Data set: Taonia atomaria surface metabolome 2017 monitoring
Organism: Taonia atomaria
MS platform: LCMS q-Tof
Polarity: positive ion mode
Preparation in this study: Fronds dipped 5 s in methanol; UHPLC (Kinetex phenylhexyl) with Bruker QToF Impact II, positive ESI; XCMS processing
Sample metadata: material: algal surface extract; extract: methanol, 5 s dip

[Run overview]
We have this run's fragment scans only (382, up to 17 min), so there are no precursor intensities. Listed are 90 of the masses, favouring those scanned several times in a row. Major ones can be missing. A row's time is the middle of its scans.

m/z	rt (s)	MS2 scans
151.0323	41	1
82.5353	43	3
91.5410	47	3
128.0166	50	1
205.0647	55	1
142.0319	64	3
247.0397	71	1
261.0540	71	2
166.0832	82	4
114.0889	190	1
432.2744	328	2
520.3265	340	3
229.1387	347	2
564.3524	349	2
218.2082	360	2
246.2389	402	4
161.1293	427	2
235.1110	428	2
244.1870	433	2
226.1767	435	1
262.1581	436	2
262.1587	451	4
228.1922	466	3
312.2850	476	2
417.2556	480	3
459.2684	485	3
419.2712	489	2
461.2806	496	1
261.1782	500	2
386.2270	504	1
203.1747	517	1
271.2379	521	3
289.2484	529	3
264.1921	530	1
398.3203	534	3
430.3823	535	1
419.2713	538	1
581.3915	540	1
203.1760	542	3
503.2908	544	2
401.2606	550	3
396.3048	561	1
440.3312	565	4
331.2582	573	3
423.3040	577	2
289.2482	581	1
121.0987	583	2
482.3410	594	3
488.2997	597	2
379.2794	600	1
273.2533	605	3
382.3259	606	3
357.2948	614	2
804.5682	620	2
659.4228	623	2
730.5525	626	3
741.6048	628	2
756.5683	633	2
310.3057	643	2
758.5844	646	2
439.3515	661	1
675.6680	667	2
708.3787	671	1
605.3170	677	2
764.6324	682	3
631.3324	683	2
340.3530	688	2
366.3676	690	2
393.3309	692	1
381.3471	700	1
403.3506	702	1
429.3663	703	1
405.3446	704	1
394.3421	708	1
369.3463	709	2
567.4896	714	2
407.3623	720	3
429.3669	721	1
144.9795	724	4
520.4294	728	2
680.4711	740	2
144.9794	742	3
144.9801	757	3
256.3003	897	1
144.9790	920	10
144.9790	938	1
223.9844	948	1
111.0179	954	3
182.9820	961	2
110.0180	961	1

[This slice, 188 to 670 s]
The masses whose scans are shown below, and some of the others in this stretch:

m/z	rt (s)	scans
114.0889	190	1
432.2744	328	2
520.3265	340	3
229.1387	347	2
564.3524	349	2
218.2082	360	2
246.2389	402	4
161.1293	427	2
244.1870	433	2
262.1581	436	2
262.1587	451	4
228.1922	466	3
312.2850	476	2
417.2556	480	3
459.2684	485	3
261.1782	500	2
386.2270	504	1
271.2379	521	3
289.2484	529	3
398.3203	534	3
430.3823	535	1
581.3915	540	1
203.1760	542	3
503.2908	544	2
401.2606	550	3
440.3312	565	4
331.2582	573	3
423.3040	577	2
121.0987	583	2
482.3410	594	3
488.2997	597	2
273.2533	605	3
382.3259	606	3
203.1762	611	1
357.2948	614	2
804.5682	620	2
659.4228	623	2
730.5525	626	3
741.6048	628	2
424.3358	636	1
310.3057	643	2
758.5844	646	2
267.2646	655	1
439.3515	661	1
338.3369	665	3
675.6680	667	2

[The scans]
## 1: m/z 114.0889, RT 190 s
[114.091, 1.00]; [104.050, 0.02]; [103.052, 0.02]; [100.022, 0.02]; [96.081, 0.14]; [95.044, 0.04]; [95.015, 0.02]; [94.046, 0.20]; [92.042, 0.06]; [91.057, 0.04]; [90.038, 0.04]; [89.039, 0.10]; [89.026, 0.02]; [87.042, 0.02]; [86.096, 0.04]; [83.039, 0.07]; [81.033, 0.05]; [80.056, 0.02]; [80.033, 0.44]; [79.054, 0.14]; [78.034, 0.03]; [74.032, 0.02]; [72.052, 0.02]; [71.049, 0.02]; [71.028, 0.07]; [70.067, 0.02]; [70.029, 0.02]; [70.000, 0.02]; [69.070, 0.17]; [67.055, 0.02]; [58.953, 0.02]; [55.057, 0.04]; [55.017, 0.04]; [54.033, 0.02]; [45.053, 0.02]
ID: Composition C6H12NO+; not identified further.

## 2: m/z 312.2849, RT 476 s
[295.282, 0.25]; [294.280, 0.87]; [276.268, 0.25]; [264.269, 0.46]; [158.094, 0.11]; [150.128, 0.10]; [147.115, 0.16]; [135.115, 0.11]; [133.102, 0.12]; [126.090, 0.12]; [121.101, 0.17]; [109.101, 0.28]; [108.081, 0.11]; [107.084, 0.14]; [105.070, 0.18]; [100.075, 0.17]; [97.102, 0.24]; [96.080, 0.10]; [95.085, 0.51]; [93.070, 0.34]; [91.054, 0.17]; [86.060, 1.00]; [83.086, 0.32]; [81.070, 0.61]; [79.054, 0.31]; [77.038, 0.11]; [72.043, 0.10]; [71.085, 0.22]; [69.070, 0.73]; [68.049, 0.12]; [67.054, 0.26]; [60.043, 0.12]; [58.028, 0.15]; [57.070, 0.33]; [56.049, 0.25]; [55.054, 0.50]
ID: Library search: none. Formula: undetermined. Low-mass fragments fit 109.101 C8H13+, 108.081 C7H10N+, 105.070 C8H9+, 97.102 C7H13+, 96.080 C6H10N+, 95.085 C7H11+, 93.070 C7H9+, 91.054 C7H7+, 86.060 C4H8NO+, 83.086 C6H11+, 81.070 C6H9+, 79.054 C6H7+, 77.038 C6H5+, 72.043 C3H6NO+, 71.085 C5H11+, 69.070 C5H9+, 68.049 C4H6N+, 67.054 C5H7+, 58.028 C2H4NO+, 57.070 C4H9+, 56.049 C3H6N+, 55.054 C4H7+.

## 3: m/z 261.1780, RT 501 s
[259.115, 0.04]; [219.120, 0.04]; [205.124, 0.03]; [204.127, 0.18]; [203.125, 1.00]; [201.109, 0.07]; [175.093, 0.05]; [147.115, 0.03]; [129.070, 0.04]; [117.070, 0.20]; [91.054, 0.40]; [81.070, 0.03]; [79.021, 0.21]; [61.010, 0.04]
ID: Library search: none. Formula: undetermined.

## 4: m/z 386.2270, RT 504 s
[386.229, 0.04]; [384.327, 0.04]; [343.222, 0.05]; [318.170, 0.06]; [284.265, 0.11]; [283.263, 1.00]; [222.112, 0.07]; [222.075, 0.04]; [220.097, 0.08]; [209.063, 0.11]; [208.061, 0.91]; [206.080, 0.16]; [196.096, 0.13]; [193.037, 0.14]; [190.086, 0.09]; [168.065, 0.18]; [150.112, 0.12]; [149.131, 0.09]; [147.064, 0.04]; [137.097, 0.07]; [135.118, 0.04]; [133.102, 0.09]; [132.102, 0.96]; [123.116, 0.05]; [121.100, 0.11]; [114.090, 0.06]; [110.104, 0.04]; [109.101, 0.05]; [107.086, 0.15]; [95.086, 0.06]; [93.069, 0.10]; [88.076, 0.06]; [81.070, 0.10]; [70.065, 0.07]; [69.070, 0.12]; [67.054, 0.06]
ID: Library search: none. Formula: undetermined. Low-mass fragments fit 150.112 C6H16NO3+, 137.097 C9H13O+, 109.101 C8H13+, 107.086 C8H11+, 95.086 C7H11+, 93.069 C7H9+, 88.076 C4H10NO+, 81.070 C6H9+, 70.065 C4H8N+, 69.070 C5H9+, 67.054 C5H7+.

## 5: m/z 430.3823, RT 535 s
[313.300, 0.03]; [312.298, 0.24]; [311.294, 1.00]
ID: [M]+ of C25H52NO4; a weak lead is bis(2-hydroxyethyl)-methyl-(2-octadecanoyloxyethyl)azanium, CCCCCCCCCCCCCCCCCC(=O)OCC[N+](C)(CCO)CCO or something close to it. Confidence 0.62.
Assigned peaks: 311.294 C20H39O2+ (loss of C5H13NO2)

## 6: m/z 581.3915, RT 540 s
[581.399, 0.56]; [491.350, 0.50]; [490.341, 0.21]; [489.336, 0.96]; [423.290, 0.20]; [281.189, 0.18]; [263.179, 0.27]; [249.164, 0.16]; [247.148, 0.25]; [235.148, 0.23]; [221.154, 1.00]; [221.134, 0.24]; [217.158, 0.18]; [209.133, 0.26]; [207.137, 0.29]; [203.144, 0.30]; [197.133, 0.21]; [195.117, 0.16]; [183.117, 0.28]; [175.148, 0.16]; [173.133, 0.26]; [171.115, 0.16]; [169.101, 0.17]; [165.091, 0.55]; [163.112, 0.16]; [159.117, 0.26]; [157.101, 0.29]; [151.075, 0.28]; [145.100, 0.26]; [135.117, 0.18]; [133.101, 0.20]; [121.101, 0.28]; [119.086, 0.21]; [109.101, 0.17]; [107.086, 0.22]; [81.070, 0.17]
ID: C40H53O3+; most likely C40H52O3 as [M+H]+. No structure assigned. Confidence 0.80. Likely class: Prenol lipids.
Assigned peaks: 81.070 C6H9+ | 107.086 C8H11+ | 109.101 C8H13+ | 119.086 C9H11+ | 121.101 C9H13+ | 133.101 C10H13+ | 135.117 C10H15+ | 145.100 C11H13+ | 151.075 C9H11O2+ | 157.101 C12H13+ | 159.117 C12H15+ | 163.112 C11H15O+ | 165.091 C10H13O2+ | 169.101 C13H13+ | 175.148 C13H19+ | 183.117 C14H15+ | 195.117 C15H15+ | 197.133 C15H17+ | 203.144 C14H19O+ | 207.137 C13H19O2+ | 209.133 C16H17+ | 217.158 C15H21O+ | 221.154 C14H21O2+ | 235.148 C18H19+ | 247.148 C19H19+ | 249.164 C19H21+ | 263.179 C20H23+ | 281.189 C20H25O+ | 423.290 C28H39O3+ (loss of C12H14) | 489.336 C33H45O3+ (loss of C7H8) | 491.350 C33H47O3+ (loss of C7H6) | 581.399 C40H53O3+ (precursor)

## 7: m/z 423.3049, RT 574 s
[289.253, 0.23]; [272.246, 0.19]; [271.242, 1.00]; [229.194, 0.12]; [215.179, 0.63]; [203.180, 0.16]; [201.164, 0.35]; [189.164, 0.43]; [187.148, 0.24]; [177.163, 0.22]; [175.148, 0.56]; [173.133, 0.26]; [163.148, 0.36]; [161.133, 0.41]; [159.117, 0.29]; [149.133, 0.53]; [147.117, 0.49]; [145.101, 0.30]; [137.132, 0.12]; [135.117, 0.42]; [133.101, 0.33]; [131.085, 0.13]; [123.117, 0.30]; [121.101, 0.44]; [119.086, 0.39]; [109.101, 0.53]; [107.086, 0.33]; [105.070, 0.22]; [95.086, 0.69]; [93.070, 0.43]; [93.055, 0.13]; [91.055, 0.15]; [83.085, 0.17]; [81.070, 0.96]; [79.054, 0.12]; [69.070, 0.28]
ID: Tentative composition C25H43O5+. This ion alone may not settle the call. Confidence 0.66.
Assigned peaks: 69.070 C5H9+ | 79.054 C6H7+ | 81.070 C6H9+ | 83.085 C6H11+ | 91.055 C7H7+ | 93.055 C3H9O3+ | 93.070 C7H9+ | 95.086 C7H11+ | 105.070 C8H9+ | 107.086 C8H11+ | 109.101 C8H13+ | 119.086 C9H11+ | 121.101 C9H13+ | 123.117 C9H15+ | 131.085 C10H11+ | 133.101 C10H13+ | 135.117 C10H15+ | 137.132 C10H17+ | 145.101 C11H13+ | 147.117 C11H15+ | 149.133 C11H17+ | 159.117 C12H15+ | 161.133 C12H17+ | 163.148 C12H19+ | 173.133 C13H17+ | 175.148 C13H19+ | 177.163 C13H21+ | 187.148 C14H19+ | 189.164 C14H21+ | 201.164 C15H21+ | 203.180 C15H23+ | 215.179 C16H23+ | 229.194 C17H25+ (loss of C8H18O5) | 271.242 C20H31+ (loss of C5H12O5) | 289.253 C20H33O+ (loss of C5H10O4)

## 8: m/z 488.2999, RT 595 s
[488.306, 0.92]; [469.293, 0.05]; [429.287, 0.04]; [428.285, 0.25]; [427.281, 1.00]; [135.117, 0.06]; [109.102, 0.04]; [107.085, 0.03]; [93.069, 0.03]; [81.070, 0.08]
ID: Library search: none. Formula: undetermined. Low-mass fragments fit 135.117 C10H15+, 81.070 C6H9+.

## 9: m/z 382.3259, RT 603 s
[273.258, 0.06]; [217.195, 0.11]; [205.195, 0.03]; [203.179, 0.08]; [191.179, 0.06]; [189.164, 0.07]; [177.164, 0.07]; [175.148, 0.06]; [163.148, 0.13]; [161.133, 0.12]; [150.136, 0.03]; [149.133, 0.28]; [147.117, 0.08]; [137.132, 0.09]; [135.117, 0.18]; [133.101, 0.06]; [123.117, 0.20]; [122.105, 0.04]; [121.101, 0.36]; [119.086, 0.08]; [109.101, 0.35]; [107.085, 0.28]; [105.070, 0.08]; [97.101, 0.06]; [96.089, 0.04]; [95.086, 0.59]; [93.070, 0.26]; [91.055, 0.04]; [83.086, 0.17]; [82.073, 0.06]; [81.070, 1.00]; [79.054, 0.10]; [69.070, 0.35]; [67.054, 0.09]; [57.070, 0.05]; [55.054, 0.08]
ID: C23H44NO3+; most likely C23H40O3 as [M+NH4]+. No structure assigned. Confidence 0.86. Likely class: Prenol lipids.
Assigned peaks: 55.054 C4H7+ | 57.070 C4H9+ | 67.054 C5H7+ | 69.070 C5H9+ | 79.054 C6H7+ | 81.070 C6H9+ | 83.086 C6H11+ | 93.070 C7H9+ | 95.086 C7H11+ | 97.101 C7H13+ | 105.070 C8H9+ | 107.085 C8H11+ | 109.101 C8H13+ | 119.086 C9H11+ | 121.101 C9H13+ | 123.117 C9H15+ | 133.101 C10H13+ | 135.117 C10H15+ | 137.132 C10H17+ | 147.117 C11H15+ | 149.133 C11H17+ | 161.133 C12H17+ | 163.148 C12H19+ | 175.148 C13H19+ | 177.164 C13H21+ | 189.164 C14H21+ | 191.179 C14H23+ (loss of C9H21NO3) | 203.179 C15H23+ | 273.258 C20H33+

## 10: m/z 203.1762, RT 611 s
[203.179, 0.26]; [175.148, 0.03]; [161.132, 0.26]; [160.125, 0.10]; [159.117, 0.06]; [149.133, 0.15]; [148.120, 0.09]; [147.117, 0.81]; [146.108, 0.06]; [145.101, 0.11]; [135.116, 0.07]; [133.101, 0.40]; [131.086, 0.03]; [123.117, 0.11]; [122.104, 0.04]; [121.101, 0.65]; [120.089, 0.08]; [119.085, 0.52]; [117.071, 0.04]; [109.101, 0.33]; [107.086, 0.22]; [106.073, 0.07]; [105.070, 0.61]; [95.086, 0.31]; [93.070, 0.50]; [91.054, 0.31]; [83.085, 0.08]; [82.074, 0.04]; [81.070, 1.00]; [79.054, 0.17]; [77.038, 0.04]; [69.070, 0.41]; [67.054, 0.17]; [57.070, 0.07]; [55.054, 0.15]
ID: Composition C15H23+; not identified further. Confidence 0.92.
Assigned peaks: 55.054 C4H7+ (loss of C11H16) | 57.070 C4H9+ (loss of C11H14) | 67.054 C5H7+ (loss of C10H16) | 69.070 C5H9+ (loss of C10H14) | 79.054 C6H7+ (loss of C9H16) | 81.070 C6H9+ (loss of C9H14) | 83.085 C6H11+ (loss of C9H12) | 91.054 C7H7+ (loss of C8H16) | 93.070 C7H9+ (loss of C8H14) | 95.086 C7H11+ (loss of C8H12) | 105.070 C8H9+ (loss of C7H14) | 107.086 C8H11+ (loss of C7H12) | 109.101 C8H13+ (loss of C7H10) | 119.085 C9H11+ (loss of C6H12) | 121.101 C9H13+ (loss of C6H10) | 123.117 C9H15+ (loss of C6H8) | 133.101 C10H13+ (loss of C5H10) | 135.116 C10H15+ (loss of C5H8) | 145.101 C11H13+ (loss of C4H10) | 147.117 C11H15+ (loss of C4H8) | 149.133 C11H17+ (loss of C4H6) | 159.117 C12H15+ (loss of C3H8) | 161.132 C12H17+ (loss of C3H6) | 203.179 C15H23+ (precursor)

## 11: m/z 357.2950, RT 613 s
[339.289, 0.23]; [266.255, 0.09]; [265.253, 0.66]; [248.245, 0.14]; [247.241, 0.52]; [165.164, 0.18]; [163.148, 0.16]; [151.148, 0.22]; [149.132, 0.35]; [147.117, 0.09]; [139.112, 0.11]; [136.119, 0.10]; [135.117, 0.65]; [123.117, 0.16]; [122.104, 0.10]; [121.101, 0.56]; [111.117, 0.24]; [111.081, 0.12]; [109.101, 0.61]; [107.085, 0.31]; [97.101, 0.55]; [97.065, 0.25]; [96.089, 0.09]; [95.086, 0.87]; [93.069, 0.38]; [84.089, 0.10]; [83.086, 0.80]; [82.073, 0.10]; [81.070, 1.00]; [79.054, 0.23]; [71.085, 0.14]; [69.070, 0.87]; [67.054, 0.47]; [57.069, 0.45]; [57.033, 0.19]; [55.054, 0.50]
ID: A weak lead: MG 18:1, C21H40O4, [M+H]+. Confidence 0.51.
Assigned peaks: 55.054 C4H7+ | 57.033 C3H5O+ | 57.069 C4H9+ | 67.054 C5H7+ | 69.070 C5H9+ | 71.085 C5H11+ | 79.054 C6H7+ | 81.070 C6H9+ | 83.086 C6H11+ | 93.069 C7H9+ | 95.086 C7H11+ | 97.065 C6H9O+ | 97.101 C7H13+ | 107.085 C8H11+ | 109.101 C8H13+ | 111.117 C8H15+ | 121.101 C9H13+ | 123.117 C9H15+ | 135.117 C10H15+ | 139.112 C9H15O+ | 147.117 C11H15+ | 149.132 C11H17+ | 151.148 C11H19+ | 163.148 C12H19+ | 165.164 C12H21+ (loss of C9H20O4) | 247.241 C18H31+ | 265.253 C18H33O+ (loss of C3H8O3) | 339.289 C21H39O3+ (loss of H2O)

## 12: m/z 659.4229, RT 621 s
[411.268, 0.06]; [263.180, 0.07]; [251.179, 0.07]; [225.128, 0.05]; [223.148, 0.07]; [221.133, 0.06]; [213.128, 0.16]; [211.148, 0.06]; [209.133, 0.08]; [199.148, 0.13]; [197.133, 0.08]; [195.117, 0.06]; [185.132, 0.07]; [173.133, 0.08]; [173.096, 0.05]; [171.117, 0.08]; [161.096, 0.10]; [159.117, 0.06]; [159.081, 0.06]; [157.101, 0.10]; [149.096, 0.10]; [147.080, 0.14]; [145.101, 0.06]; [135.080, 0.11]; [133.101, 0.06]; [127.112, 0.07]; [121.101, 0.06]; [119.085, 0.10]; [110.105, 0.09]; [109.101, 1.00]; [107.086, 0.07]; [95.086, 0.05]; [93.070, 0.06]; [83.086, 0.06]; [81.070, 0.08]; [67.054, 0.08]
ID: Likely Fucoxanthin, CC(=O)OC1CC(C)(C)C(=C=CC(C)=CC=CC(C)=CC=CC=C(C)C=CC=C(C)C(=O)CC23OC2(C)CC(O)CC3(C)C)C(C)(O)C1 (C42H58O6, [M+H]+). Confidence 0.87. Likely class: Prenol lipids.
Assigned peaks: 67.054 C5H7+ | 81.070 C6H9+ | 83.086 C6H11+ | 93.070 C7H9+ | 95.086 C7H11+ | 107.086 C8H11+ | 109.101 C8H13+ | 119.085 C9H11+ | 121.101 C9H13+ | 127.112 C8H15O+ | 133.101 C10H13+ | 135.080 C9H11O+ | 145.101 C11H13+ | 147.080 C10H11O+ | 149.096 C10H13O+ | 157.101 C12H13+ | 159.081 C11H11O+ | 159.117 C12H15+ | 161.096 C11H13O+ | 171.117 C13H15+ | 173.096 C12H13O+ | 173.133 C13H17+ | 185.132 C14H17+ | 195.117 C15H15+ | 197.133 C15H17+ | 199.148 C15H19+ | 209.133 C16H17+ | 211.148 C16H19+ | 213.128 C15H17O+ | 221.133 C17H17+ | 223.148 C17H19+ | 225.128 C16H17O+ | 251.179 C19H23+ | 263.180 C20H23+ | 411.268 C30H35O+
Structure candidates for C42H58O6 [M+H]+, most likely first: Fucoxanthin, CC(=O)OC1CC(C)(C)C(=C=CC(C)=CC=CC(C)=CC=CC=C(C)C=CC=C(C)C(=O)CC23OC2(C)CC(O)CC3(C)C)C(C)(O)C1 0.87 | not listed 0.13

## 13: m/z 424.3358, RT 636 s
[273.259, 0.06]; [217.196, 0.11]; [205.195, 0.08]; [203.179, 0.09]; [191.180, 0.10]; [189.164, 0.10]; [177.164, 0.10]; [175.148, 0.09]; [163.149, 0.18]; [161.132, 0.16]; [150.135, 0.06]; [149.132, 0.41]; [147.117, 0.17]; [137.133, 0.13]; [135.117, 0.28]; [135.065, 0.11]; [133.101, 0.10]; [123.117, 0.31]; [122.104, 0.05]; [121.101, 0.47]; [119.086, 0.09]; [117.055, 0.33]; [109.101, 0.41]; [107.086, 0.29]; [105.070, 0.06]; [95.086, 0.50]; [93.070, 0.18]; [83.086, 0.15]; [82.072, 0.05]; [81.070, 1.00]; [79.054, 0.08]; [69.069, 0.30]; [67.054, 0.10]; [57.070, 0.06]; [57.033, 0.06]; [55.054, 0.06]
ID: C25H46NO4+; most likely C25H42O4 as [M+NH4]+. No structure assigned. Confidence 0.96. Likely class: Prenol lipids.
Assigned peaks: 55.054 C4H7+ | 57.033 C3H5O+ | 57.070 C4H9+ | 67.054 C5H7+ | 69.069 C5H9+ | 79.054 C6H7+ | 81.070 C6H9+ | 83.086 C6H11+ | 93.070 C7H9+ | 95.086 C7H11+ | 105.070 C8H9+ | 107.086 C8H11+ | 109.101 C8H13+ | 117.055 C5H9O3+ | 119.086 C9H11+ | 121.101 C9H13+ | 123.117 C9H15+ | 133.101 C10H13+ | 135.065 C5H11O4+ | 135.117 C10H15+ | 137.133 C10H17+ | 147.117 C11H15+ | 149.132 C11H17+ | 161.132 C12H17+ | 163.149 C12H19+ | 175.148 C13H19+ | 177.164 C13H21+ | 189.164 C14H21+ | 191.180 C14H23+ | 203.179 C15H23+ | 205.195 C15H25+ | 217.196 C16H25+ | 273.259 C20H33+ (loss of C5H13NO4)

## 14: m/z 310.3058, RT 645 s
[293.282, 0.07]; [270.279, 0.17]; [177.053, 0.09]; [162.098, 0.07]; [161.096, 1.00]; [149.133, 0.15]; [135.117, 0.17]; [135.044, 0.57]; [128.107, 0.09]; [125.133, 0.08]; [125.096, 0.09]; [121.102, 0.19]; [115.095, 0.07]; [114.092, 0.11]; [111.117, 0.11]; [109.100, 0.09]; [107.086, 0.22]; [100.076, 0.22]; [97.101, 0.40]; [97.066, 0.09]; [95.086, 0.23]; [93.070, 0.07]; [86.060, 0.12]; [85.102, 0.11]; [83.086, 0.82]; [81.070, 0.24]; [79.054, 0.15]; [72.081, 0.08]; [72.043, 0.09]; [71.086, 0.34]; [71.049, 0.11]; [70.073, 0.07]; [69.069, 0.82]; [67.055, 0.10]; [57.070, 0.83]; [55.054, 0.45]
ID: C20H40NO+; most likely C20H39NO as [M+H]+. No structure assigned. Confidence 0.73.
Assigned peaks: 55.054 C4H7+ | 57.070 C4H9+ | 69.069 C5H9+ | 71.049 C4H7O+ | 71.086 C5H11+ | 72.081 C4H10N+ | 79.054 C6H7+ | 81.070 C6H9+ | 83.086 C6H11+ | 85.102 C6H13+ | 86.060 C4H8NO+ | 93.070 C7H9+ | 95.086 C7H11+ | 97.101 C7H13+ | 100.076 C5H10NO+ | 107.086 C8H11+ | 109.100 C8H13+ | 111.117 C8H15+ (loss of C12H25NO) | 114.092 C6H12NO+ (loss of C14H28) | 121.102 C9H13+ | 125.096 C8H13O+ (loss of C12H27N) | 125.133 C9H17+ (loss of C11H23NO) | 128.107 C7H14NO+ (loss of C13H26) | 135.117 C10H15+ | 149.133 C11H17+ | 270.279 C17H36NO+ (loss of C3H4) | 293.282 C20H37O+ (loss of NH3)

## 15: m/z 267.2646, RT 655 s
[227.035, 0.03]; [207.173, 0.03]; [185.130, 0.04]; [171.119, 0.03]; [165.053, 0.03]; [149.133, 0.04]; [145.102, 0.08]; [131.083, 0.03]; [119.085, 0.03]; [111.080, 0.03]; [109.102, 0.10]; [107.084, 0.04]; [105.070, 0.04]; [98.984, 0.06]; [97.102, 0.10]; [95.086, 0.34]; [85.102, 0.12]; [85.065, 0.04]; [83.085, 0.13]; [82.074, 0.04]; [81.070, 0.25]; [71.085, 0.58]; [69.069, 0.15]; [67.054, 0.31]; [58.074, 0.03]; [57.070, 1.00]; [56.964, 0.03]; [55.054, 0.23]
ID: Composition C18H35O+; not identified further. Confidence 1.00. Likely class: Fatty Acyls.
Assigned peaks: 55.054 C4H7+ | 57.070 C4H9+ | 67.054 C5H7+ | 69.069 C5H9+ (loss of C13H26O) | 71.085 C5H11+ (loss of C13H24O) | 81.070 C6H9+ (loss of C12H26O) | 83.085 C6H11+ (loss of C12H24O) | 85.102 C6H13+ (loss of C12H22O) | 95.086 C7H11+ (loss of C11H24O) | 97.102 C7H13+ (loss of C11H22O)

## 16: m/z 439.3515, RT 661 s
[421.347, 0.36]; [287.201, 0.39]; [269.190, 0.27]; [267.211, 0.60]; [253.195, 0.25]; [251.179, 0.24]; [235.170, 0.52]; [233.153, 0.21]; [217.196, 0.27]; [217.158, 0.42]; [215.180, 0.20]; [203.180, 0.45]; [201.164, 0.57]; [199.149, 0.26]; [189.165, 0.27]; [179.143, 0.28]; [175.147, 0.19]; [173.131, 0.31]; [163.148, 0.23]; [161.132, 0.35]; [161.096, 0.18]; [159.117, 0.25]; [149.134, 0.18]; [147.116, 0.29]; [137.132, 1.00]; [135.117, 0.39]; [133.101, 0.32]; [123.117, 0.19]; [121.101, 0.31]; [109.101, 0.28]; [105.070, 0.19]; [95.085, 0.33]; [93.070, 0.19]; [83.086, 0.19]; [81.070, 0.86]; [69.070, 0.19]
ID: Tentative composition C30H47O2+. Confidence 0.73.
Assigned peaks: 69.070 C5H9+ | 81.070 C6H9+ | 83.086 C6H11+ | 93.070 C7H9+ | 95.085 C7H11+ | 105.070 C8H9+ | 109.101 C8H13+ | 121.101 C9H13+ | 123.117 C9H15+ | 133.101 C10H13+ | 135.117 C10H15+ | 137.132 C10H17+ | 147.116 C11H15+ | 159.117 C12H15+ | 161.096 C11H13O+ | 161.132 C12H17+ | 163.148 C12H19+ | 173.131 C13H17+ | 175.147 C13H19+ | 179.143 C12H19O+ | 199.149 C15H19+ | 201.164 C15H21+ | 203.180 C15H23+ | 215.180 C16H23+ | 217.158 C15H21O+ | 217.196 C16H25+ | 233.153 C15H21O2+ | 235.170 C15H23O2+ | 251.179 C19H23+ (loss of C11H24O2) | 253.195 C19H25+ (loss of C11H22O2) | 267.211 C20H27+ (loss of C10H20O2) | 269.190 C19H25O+ (loss of C11H22O) | 287.201 C19H27O2+ (loss of C11H20) | 421.347 C30H45O+ (loss of H2O)

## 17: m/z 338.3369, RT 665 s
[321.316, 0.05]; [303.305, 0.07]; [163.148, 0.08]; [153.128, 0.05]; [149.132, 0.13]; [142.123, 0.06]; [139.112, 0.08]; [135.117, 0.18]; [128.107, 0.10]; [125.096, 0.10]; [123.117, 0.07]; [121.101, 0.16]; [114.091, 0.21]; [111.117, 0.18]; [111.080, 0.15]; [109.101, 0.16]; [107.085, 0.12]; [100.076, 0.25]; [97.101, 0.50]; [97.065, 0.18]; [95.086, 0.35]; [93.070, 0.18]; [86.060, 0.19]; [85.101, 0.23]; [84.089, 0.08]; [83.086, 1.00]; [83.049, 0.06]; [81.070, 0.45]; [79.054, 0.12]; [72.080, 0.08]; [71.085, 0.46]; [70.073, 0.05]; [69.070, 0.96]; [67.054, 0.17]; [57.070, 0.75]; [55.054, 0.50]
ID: A weak lead: FA 22:1 amide, C22H43NO, [M+H]+. Confidence 0.51.
Assigned peaks: 55.054 C4H7+ | 57.070 C4H9+ | 67.054 C5H7+ | 69.070 C5H9+ | 71.085 C5H11+ | 72.080 C4H10N+ | 79.054 C6H7+ | 81.070 C6H9+ | 83.049 C5H7O+ | 83.086 C6H11+ | 85.101 C6H13+ | 86.060 C4H8NO+ | 93.070 C7H9+ | 95.086 C7H11+ | 97.065 C6H9O+ | 97.101 C7H13+ | 100.076 C5H10NO+ | 107.085 C8H11+ | 109.101 C8H13+ | 111.080 C7H11O+ | 111.117 C8H15+ | 114.091 C6H12NO+ | 121.101 C9H13+ | 123.117 C9H15+ | 125.096 C8H13O+ | 128.107 C7H14NO+ | 135.117 C10H15+ | 139.112 C9H15O+ (loss of C13H29N) | 142.123 C8H16NO+ (loss of C14H28) | 149.132 C11H17+ | 153.128 C10H17O+ (loss of C12H27N) | 163.148 C12H19+ | 303.305 C22H39+ (loss of H2O + NH3) | 321.316 C22H41O+ (loss of NH3)

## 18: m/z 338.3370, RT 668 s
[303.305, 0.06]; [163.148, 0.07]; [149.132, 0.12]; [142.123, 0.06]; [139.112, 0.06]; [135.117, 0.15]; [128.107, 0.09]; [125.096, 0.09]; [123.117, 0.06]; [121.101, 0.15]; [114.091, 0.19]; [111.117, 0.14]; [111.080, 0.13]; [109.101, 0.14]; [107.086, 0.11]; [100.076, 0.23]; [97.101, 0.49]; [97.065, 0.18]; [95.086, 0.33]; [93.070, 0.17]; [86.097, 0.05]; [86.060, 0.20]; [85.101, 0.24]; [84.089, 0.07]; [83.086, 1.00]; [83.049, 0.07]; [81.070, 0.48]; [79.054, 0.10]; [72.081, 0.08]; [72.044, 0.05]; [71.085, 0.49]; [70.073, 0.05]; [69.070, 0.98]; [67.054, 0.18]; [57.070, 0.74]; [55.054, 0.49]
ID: A weak lead: FA 22:1 amide, C22H43NO, [M+H]+. Confidence 0.51.
Assigned peaks: 55.054 C4H7+ | 57.070 C4H9+ | 67.054 C5H7+ | 69.070 C5H9+ | 71.085 C5H11+ | 72.044 C3H6NO+ | 72.081 C4H10N+ | 79.054 C6H7+ | 81.070 C6H9+ | 83.049 C5H7O+ | 83.086 C6H11+ | 85.101 C6H13+ | 86.060 C4H8NO+ | 86.097 C5H12N+ | 93.070 C7H9+ | 95.086 C7H11+ | 97.065 C6H9O+ | 97.101 C7H13+ | 100.076 C5H10NO+ | 107.086 C8H11+ | 109.101 C8H13+ | 111.080 C7H11O+ | 111.117 C8H15+ | 114.091 C6H12NO+ | 121.101 C9H13+ | 123.117 C9H15+ | 125.096 C8H13O+ | 128.107 C7H14NO+ | 135.117 C10H15+ | 139.112 C9H15O+ (loss of C13H29N) | 142.123 C8H16NO+ (loss of C14H28) | 149.132 C11H17+ | 163.148 C12H19+ | 303.305 C22H39+ (loss of H2O + NH3)

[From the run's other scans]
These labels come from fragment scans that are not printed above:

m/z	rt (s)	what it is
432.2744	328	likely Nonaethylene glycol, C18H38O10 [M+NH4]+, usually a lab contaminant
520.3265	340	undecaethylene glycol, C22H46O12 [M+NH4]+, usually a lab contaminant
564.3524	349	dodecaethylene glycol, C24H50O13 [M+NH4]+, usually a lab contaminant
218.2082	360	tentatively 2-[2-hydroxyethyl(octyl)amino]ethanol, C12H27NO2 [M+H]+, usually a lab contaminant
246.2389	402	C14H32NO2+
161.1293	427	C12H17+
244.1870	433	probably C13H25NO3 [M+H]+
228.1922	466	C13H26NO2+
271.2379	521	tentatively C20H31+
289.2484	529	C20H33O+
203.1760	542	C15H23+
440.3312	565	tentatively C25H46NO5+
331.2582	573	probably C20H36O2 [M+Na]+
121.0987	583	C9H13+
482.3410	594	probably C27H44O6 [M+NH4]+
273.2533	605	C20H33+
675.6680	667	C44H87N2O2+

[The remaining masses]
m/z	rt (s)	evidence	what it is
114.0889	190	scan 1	probably C6H12NO+
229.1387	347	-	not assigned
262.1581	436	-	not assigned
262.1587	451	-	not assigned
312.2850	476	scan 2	not assigned
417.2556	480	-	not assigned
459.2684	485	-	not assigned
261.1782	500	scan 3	not assigned
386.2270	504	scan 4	not assigned
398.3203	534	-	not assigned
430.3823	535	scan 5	tentatively bis(2-hydroxyethyl)-methyl-(2-octadecanoyloxyethyl)azanium or an isomer, C25H52NO4 [M]+, usually a lab contaminant
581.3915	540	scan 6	probably C40H52O3 [M+H]+
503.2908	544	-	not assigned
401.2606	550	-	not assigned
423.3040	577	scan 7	tentatively C25H43O5+
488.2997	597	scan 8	not assigned
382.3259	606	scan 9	probably C23H40O3 [M+NH4]+
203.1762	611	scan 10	C15H23+
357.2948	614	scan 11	tentatively MG 18:1, C21H40O4 [M+H]+
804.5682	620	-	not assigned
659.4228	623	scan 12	likely Fucoxanthin, C42H58O6 [M+H]+
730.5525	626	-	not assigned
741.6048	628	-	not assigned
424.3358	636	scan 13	probably C25H42O4 [M+NH4]+
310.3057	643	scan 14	probably C20H39NO [M+H]+
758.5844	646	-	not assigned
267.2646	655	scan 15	C18H35O+
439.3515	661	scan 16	tentatively C30H47O2+
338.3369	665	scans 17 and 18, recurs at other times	tentatively FA 22:1 amide, C22H43NO [M+H]+, usually a lab contaminant (perhaps background, or a peak's tail)